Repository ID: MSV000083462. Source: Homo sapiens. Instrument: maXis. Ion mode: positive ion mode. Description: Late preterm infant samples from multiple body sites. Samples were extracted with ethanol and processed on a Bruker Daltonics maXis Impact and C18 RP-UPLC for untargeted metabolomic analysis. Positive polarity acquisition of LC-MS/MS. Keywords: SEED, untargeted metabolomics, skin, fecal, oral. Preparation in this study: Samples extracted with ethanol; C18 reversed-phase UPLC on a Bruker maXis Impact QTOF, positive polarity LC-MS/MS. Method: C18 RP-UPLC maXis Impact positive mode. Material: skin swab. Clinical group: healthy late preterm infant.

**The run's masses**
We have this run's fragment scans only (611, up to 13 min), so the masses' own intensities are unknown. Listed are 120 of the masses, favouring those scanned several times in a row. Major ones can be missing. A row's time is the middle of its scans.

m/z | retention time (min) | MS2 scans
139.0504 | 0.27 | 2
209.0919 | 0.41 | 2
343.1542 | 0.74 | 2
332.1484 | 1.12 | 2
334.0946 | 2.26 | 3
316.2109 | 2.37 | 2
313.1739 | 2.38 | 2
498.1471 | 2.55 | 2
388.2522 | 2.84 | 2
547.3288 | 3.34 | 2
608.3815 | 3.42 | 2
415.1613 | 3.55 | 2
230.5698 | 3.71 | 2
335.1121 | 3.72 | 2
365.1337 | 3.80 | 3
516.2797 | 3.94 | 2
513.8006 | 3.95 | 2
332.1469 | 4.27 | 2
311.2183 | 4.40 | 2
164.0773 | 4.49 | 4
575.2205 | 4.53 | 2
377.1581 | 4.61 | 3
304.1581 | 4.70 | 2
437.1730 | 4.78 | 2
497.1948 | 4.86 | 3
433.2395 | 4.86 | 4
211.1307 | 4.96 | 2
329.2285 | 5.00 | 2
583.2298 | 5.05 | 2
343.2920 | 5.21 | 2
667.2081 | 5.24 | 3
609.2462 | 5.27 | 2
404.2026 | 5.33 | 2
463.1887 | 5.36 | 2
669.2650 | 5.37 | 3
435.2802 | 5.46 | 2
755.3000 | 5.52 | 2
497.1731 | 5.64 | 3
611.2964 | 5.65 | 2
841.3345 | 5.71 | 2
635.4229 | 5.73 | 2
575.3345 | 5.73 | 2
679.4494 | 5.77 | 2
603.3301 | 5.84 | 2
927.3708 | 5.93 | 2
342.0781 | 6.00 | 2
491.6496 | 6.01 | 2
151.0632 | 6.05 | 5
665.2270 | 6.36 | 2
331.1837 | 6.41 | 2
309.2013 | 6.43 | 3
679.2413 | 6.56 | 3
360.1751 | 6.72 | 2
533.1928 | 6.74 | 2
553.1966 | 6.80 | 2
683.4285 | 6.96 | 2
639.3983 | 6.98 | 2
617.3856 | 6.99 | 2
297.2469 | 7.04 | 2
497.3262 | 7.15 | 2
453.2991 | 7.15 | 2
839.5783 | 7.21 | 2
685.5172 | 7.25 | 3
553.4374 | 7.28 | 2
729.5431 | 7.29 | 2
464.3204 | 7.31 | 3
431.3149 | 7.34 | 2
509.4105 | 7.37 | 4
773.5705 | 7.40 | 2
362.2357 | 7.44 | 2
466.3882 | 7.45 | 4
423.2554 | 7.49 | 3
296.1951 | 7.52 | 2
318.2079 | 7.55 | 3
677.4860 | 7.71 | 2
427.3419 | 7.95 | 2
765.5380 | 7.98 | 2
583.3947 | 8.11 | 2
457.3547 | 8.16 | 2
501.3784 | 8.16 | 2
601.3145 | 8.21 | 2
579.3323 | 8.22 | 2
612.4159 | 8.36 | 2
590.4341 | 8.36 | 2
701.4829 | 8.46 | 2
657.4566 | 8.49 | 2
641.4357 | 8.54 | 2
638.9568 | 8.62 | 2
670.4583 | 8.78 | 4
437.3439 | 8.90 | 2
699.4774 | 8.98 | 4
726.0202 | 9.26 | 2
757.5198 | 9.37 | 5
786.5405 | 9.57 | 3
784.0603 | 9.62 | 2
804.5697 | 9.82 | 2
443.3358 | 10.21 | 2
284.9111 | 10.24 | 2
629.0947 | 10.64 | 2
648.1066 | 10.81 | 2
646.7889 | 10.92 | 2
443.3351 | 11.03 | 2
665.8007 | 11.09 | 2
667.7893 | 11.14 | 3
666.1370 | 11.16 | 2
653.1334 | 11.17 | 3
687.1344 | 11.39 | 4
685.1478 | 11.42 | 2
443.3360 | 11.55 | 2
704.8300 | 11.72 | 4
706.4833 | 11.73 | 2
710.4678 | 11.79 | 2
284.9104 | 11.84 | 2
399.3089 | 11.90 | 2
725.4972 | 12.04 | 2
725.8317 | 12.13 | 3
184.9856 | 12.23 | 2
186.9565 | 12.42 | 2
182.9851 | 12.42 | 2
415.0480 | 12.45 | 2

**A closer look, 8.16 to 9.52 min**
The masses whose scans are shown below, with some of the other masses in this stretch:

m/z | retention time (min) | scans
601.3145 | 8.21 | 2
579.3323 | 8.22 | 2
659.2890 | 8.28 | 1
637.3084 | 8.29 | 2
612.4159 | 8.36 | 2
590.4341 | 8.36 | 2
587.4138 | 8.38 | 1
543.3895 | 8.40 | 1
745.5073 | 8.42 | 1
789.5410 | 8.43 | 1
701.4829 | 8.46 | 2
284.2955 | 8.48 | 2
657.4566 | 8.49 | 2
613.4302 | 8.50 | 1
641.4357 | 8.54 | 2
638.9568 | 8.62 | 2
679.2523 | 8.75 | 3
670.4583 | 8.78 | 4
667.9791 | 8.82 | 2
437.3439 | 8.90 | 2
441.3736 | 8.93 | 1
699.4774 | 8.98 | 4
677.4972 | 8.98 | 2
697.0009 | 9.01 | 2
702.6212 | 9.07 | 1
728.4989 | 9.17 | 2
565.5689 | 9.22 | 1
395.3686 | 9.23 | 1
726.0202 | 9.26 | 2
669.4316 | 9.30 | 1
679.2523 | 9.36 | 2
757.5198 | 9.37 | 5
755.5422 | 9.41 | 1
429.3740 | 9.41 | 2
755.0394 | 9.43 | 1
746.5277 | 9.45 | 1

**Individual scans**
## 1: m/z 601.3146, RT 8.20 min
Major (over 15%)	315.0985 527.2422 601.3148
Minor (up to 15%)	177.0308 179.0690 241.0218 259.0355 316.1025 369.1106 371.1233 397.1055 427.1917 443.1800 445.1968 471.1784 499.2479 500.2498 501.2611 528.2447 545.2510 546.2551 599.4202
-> C28H51NaO10P+; most likely C28H51O10P as [M+Na]+. No structure assigned. This scan alone may not settle the call. Confidence 0.75.
Fragment ions:
m/z 369.1106 C15H23NaO7P+
m/z 443.1800 C19H33NaO8P+
m/z 471.1784 C20H33NaO9P+
m/z 527.2422 C24H41NaO9P+
m/z 545.2510 C24H43NaO10P+
m/z 601.3148 C28H51NaO10P+ (precursor)

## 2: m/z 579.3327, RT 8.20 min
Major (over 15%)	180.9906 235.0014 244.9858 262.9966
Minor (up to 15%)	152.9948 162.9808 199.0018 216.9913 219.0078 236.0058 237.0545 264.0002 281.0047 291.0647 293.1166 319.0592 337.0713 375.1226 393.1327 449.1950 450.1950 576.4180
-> Comes out with scan 1, and the two masses fit one molecule, C28H51O10P, as [M+Na]+ there and [M+H]+ here. So this ion is probably C28H52O10P+.
Fragment ions:
m/z 152.9948 C3H6O5P+
m/z 162.9808 C4H4O5P+
m/z 180.9906 C4H6O6P+
m/z 216.9913 C7H6O6P+
m/z 244.9858 C8H6O7P+
m/z 393.1327 C16H26O9P+
m/z 449.1950 C20H34O9P+
Possible structures for C28H51O10P [M+H]+ (probability):
CCCCOC(=O)CC(C(=O)OCCCC)P(=O)(OCCCC)C(CC(=O)OCCCC)C(=O)OCCCC (in silico): 0.13
something else: 0.87

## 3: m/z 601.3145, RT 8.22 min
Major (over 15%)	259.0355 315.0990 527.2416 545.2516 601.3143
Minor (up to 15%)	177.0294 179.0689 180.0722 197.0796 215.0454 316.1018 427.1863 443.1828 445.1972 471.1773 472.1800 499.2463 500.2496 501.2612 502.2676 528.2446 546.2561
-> C28H51NaO10P+; most likely C28H51O10P as [M+Na]+. No structure assigned. This scan alone may not settle the call. Confidence 0.78.
Fragment ions:
m/z 427.1863 C19H33NaO7P+
m/z 443.1828 C19H33NaO8P+
m/z 471.1773 C20H33NaO9P+
m/z 527.2416 C24H41NaO9P+
m/z 545.2516 C24H43NaO10P+
m/z 601.3143 C28H51NaO10P+ (precursor)

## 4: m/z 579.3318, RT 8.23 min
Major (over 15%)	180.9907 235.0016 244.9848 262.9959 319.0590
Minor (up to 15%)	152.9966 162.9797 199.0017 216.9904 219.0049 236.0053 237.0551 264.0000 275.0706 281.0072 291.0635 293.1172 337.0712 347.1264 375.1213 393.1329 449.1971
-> Appears at about the same time as scan 1, and the two masses fit one molecule, C28H51O10P, as [M+Na]+ there and [M+H]+ here. So this ion is probably C28H52O10P+.
Fragment ions:
m/z 152.9966 C3H6O5P+
m/z 162.9797 C4H4O5P+
m/z 180.9907 C4H6O6P+
m/z 216.9904 C7H6O6P+
m/z 219.0049 C7H8O6P+
m/z 244.9848 C8H6O7P+
m/z 393.1329 C16H26O9P+
m/z 449.1971 C20H34O9P+
Possible structures for C28H51O10P [M+H]+ (probability):
CCCCOC(=O)CC(C(=O)OCCCC)P(=O)(OCCCC)C(CC(=O)OCCCC)C(=O)OCCCC (in silico): 0.13
something else: 0.87

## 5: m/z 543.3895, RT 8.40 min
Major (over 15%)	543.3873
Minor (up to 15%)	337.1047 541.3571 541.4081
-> Tentative composition C28H56NaO8+. Another ion of the same compound would help confirm this.

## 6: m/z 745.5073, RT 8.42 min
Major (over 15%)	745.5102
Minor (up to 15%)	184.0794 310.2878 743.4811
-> The ion is C38H74NaO12+. Another ion of the same compound would help confirm this.

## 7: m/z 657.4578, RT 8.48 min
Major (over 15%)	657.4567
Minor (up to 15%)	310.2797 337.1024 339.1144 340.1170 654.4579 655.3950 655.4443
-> Tentative composition C34H66NaO10+. This scan alone may not settle the call.

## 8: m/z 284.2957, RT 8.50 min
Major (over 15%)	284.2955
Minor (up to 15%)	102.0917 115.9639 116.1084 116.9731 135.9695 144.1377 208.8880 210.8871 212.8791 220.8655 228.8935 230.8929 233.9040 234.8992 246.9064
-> Tentative composition C18H38NO+.

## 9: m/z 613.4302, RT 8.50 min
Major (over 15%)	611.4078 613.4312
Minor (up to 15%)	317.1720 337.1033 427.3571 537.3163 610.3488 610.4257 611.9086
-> Tentative composition C32H62NaO9+. Another ion of the same compound would help confirm this.

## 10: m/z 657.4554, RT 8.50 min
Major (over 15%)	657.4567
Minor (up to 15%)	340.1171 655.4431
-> The ion is C34H66NaO10+. This scan alone may not settle the call.

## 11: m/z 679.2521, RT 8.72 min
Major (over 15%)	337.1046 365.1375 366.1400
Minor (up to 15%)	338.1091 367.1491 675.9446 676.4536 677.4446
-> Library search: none. Formula candidates: C40H39O10+, score 0.14.

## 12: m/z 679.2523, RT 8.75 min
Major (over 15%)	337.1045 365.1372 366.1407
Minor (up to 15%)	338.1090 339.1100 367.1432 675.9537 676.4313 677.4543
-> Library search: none. Formula candidates: C40H39O10+, score 0.11.

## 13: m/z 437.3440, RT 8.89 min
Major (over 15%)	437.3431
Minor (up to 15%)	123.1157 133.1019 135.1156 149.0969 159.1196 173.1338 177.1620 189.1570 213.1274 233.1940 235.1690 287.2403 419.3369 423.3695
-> Tentative composition C30H45O2+. Confidence 0.61.
Fragment ions:
m/z 123.1157 C9H15+
m/z 133.1019 C10H13+
m/z 135.1156 C10H15+
m/z 149.0969 C10H13O+
m/z 173.1338 C13H17+
m/z 177.1620 C13H21+
m/z 213.1274 C15H17O+
m/z 235.1690 C15H23O2+
m/z 287.2403 C20H31O+
m/z 437.3431 C30H45O2+ (precursor)

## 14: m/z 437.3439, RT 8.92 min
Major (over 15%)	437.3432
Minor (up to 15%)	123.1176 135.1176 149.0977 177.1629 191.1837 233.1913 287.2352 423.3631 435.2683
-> C30H45O2+; most likely C30H44O2 as [M+H]+. No structure assigned. This scan alone may not settle the call. Confidence 0.70.
Fragment ions:
m/z 123.1176 C9H15+
m/z 135.1176 C10H15+
m/z 149.0977 C10H13O+
m/z 177.1629 C13H21+
m/z 233.1913 C16H25O+
m/z 287.2352 C20H31O+
m/z 437.3432 C30H45O2+ (precursor)
Possible structures for C30H44O2 [M+H]+ (probability):
CC1CCC2(C)CCC3(C)C(=CC(=O)C4C5(C)C=CC(=O)C(C)(C)C5CCC43C)C2C1C (in silico): 0.10
CC1(C)CCC2(C)CCC3(C)C(=CC(=O)C4C5(C)C=CC(=O)C(C)(C)C5CCC43C)C2C1 (in silico): 0.09
something else: 0.81

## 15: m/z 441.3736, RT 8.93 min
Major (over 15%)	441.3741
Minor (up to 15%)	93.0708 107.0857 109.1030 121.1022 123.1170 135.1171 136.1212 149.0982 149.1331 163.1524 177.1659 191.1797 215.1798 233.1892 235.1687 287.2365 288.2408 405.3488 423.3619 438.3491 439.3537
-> The ion is C30H49O2+. This scan alone may not settle the call. Confidence 0.93.
Fragment ions:
m/z 93.0708 C7H9+
m/z 107.0857 C8H11+
m/z 109.1030 C8H13+
m/z 121.1022 C9H13+
m/z 123.1170 C9H15+
m/z 135.1171 C10H15+
m/z 149.0982 C10H13O+
m/z 149.1331 C11H17+
m/z 177.1659 C13H21+
m/z 191.1797 C14H23+
m/z 215.1798 C16H23+
m/z 233.1892 C16H25O+
m/z 235.1687 C15H23O2+
m/z 287.2365 C20H31O+
m/z 405.3488 C30H45+
m/z 423.3619 C30H47O+
m/z 441.3741 C30H49O2+ (precursor)
Possible structures for C30H48O2 [M+H]+ (probability):
11-oxo-alpha-amyrin, CC1CCC2(C)CCC3(C)C(=CC(=O)C4C5(C)CCC(O)C(C)(C)C5CCC43C)C2C1C: 0.12
something else: 0.88

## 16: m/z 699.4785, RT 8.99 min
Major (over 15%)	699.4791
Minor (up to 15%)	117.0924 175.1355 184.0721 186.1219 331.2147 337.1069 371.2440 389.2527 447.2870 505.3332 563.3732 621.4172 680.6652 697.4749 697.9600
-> A weak lead: PC 30:4, C38H68NO8P, [M+H]+. What was isolated is the M+1 isotope of that ion. Confidence 0.52.

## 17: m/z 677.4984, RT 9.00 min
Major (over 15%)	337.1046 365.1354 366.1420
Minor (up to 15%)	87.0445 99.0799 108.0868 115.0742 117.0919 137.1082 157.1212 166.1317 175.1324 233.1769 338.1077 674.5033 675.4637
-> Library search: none. No confident formula. By mass alone: 137.1082 C8H13N2+, 87.0445 C4H7O2+.

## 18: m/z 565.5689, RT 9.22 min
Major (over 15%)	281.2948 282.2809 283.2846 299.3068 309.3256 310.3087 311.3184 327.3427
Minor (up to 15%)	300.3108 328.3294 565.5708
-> [M+H]+ of C36H72N2O2; probably N-[2-(hexadecanoylamino)ethyl]octadecanamide, CCCCCCCCCCCCCCCCCC(=O)NCCNC(=O)CCCCCCCCCCCCCCC or a near isomer. Confidence 0.73.
Fragment ions:
m/z 281.2948 C18H37N2+
m/z 282.2809 C18H36NO+
m/z 299.3068 C18H39N2O+
m/z 309.3256 C20H41N2+
m/z 310.3087 C20H40NO+
m/z 565.5708 C36H73N2O2+ (precursor)

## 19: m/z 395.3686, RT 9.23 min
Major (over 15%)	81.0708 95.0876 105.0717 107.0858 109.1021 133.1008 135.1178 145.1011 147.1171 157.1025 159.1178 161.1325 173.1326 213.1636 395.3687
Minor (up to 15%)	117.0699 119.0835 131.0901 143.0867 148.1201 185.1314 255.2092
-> Tentative composition C29H47+. Confidence 0.88.
Fragment ions:
m/z 81.0708 C6H9+
m/z 95.0876 C7H11+
m/z 105.0717 C8H9+
m/z 107.0858 C8H11+
m/z 109.1021 C8H13+
m/z 117.0699 C9H9+
m/z 133.1008 C10H13+
m/z 135.1178 C10H15+
m/z 143.0867 C11H11+
m/z 145.1011 C11H13+
m/z 147.1171 C11H15+
m/z 157.1025 C12H13+
m/z 159.1178 C12H15+
m/z 161.1325 C12H17+
m/z 173.1326 C13H17+
m/z 185.1314 C14H17+
m/z 213.1636 C16H21+
m/z 255.2092 C19H27+
m/z 395.3687 C29H47+ (precursor)
Possible structures (probability):
Ikshusterol, CCC(CCC(C)C1CCC2C3C(O)C=C4CC(O)CCC4(C)C3CCC12C)C(C)C as [M+H-2H2O]+: 0.19
Stigmast-4-ene-3,6-diol, CCC(CCC(C)C1CCC2C3CC(O)C4=CC(O)CCC4(C)C3CCC12C)C(C)C as [M+H-2H2O]+: 0.04
CCC(CCC(C)C1CCC2C3C=CC4=CC=CCC4(C)C3CCC12C)C(C)C as [M+H]+: 0.04
something else: 0.73

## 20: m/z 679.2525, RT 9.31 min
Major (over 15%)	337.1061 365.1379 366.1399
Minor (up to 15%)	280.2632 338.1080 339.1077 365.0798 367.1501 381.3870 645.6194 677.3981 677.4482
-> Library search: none. Formula candidates: C40H39O10+, score 0.36.

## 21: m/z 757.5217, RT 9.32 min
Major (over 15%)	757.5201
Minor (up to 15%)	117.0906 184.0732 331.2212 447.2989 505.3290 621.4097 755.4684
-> Tentative composition C42H75N2NaO6P+. Another ion of the same compound would help confirm this.

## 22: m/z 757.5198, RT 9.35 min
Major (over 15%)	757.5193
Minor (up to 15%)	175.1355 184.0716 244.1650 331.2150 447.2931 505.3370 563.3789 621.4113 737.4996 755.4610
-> Tentative composition C42H75N2NaO6P+. Another ion of the same compound would help confirm this.

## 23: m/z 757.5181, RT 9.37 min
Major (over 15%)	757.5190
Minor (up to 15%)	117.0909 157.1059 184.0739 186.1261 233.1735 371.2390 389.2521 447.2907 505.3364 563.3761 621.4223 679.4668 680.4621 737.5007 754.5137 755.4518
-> Tentative composition C42H75N2NaO6P+. Another ion of the same compound would help confirm this. Confidence 0.77.
Fragment ions:
m/z 117.0909 C6H13O2+
m/z 757.5190 C42H75N2NaO6P+ (precursor)

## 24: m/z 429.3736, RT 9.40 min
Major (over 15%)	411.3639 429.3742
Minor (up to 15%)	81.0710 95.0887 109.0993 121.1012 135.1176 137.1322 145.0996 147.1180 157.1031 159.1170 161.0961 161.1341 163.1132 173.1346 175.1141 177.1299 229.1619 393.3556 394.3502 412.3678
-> Tentatively CCC(CCC(C)C1CCC2C3C(=O)C=C4CC(O)CCC4(C)C3CCC12C)C(C)C or a related isomer (C29H48O2, [M+H]+). Confidence 0.50. Likely class: Steroids and steroid derivatives.
Fragment ions:
m/z 81.0710 C6H9+
m/z 121.1012 C9H13+
m/z 135.1176 C10H15+
m/z 137.1322 C10H17+
m/z 145.0996 C11H13+
m/z 147.1180 C11H15+
m/z 157.1031 C12H13+
m/z 159.1170 C12H15+
m/z 161.0961 C11H13O+
m/z 161.1341 C12H17+
m/z 163.1132 C11H15O+
m/z 173.1346 C13H17+
m/z 175.1141 C12H15O+
m/z 393.3556 C29H45+
m/z 411.3639 C29H47O+
m/z 429.3742 C29H49O2+ (precursor)
Possible structures for C29H48O2 [M+H]+ (probability):
CCC(CCC(C)C1CCC2C3C(=O)C=C4CC(O)CCC4(C)C3CCC12C)C(C)C: 0.24
6alpha-hydroxystigmast-4-en-3-one, CCC(CCC(C)C1CCC2C3CC(O)C4=CC(=O)CCC4(C)C3CCC12C)C(C)C: 0.10
CCC(CCC(C)C1CCC2C3C(C=O)=C4CC(O)CCC4(C)C3CCC12C)C(C)C: 0.05
something else: 0.61

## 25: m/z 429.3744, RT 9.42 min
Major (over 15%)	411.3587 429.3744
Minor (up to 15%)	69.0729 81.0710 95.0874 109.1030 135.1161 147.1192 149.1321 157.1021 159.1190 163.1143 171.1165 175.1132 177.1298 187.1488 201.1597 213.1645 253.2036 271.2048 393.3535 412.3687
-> C29H49O2+; most likely C29H48O2 as [M+H]+. No structure assigned. Confidence 0.81. Likely class: Steroids and steroid derivatives.
Fragment ions:
m/z 81.0710 C6H9+
m/z 95.0874 C7H11+
m/z 109.1030 C8H13+
m/z 135.1161 C10H15+
m/z 149.1321 C11H17+
m/z 157.1021 C12H13+
m/z 159.1190 C12H15+
m/z 171.1165 C13H15+
m/z 175.1132 C12H15O+
m/z 177.1298 C12H17O+
m/z 187.1488 C14H19+
m/z 213.1645 C16H21+
m/z 271.2048 C19H27O+
m/z 393.3535 C29H45+
m/z 411.3587 C29H47O+
m/z 429.3744 C29H49O2+ (precursor)
Possible structures for C29H48O2 [M+H]+ (probability):
CCC(CCC(C)C1CCC2C3C(=O)C=C4CC(O)CCC4(C)C3CCC12C)C(C)C: 0.26
6alpha-hydroxystigmast-4-en-3-one, CCC(CCC(C)C1CCC2C3CC(O)C4=CC(=O)CCC4(C)C3CCC12C)C(C)C: 0.06
CCC(CCC(C)C1CCC2C3C(C=O)=C4CC(O)CCC4(C)C3CCC12C)C(C)C: 0.05
something else: 0.63

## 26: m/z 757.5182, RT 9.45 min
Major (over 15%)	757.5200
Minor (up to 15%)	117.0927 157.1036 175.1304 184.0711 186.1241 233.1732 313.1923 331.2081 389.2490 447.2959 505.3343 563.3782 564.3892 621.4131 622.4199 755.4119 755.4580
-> Tentative composition C42H75N2NaO6P+. Another ion of the same compound would help confirm this. Confidence 0.78.
Fragment ions:
m/z 117.0927 C6H13O2+
m/z 186.1241 C11H17NNa+
m/z 757.5200 C42H75N2NaO6P+ (precursor)

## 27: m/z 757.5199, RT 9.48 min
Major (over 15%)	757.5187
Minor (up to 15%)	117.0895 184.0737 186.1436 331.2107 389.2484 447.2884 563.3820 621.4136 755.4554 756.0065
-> Tentative composition C42H75N2NaO6P+. Another ion of the same compound would help confirm this.

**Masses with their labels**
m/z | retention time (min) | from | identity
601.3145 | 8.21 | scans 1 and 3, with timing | probably [M+Na]+ of the molecule that gives 579.3323 (C28H51O10P)
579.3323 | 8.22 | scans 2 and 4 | probably C28H51O10P [M+H]+
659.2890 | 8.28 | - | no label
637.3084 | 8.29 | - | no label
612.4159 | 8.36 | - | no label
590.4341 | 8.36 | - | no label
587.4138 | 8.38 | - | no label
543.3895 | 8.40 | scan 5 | tentatively C28H56NaO8+
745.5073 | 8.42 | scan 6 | probably C38H74NaO12+
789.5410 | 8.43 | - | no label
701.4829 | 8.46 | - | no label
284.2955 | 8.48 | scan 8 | tentatively C18H38NO+
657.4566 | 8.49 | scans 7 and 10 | tentatively C34H66NaO10+
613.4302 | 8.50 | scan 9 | tentatively C32H62NaO9+
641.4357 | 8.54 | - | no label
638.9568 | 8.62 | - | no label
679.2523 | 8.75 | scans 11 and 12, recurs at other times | no label (perhaps background, or a peak's tail)
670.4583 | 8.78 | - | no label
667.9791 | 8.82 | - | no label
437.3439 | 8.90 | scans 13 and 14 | probably C30H44O2 [M+H]+
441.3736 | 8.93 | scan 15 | probably C30H49O2+
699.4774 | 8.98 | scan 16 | perhaps an isotope peak of C38H69NO8P+
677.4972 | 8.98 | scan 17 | no label
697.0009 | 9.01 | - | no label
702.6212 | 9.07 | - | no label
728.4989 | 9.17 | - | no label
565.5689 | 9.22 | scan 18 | likely N-[2-(hexadecanoylamino)ethyl]octadecanamide or an isomer, C36H72N2O2 [M+H]+, usually a lab contaminant
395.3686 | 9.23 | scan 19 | tentatively C29H47+
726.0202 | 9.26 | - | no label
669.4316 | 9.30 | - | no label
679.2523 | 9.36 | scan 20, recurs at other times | no label (perhaps background, or a peak's tail)
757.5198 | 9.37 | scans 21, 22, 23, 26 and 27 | tentatively C42H75N2NaO6P+
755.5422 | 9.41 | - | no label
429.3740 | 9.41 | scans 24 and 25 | tentatively CCC(CCC(C)C1CCC2C3C(=O)C=C4CC(O)CCC4(C)C3CCC12C)C(C)C or an isomer, C29H48O2 [M+H]+
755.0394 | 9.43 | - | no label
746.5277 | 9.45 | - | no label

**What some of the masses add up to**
- At 8.22 min, 2 masses probably come from one molecule, C28H51O10P: 579.3323 [M+H]+ and 601.3145 [M+Na]+.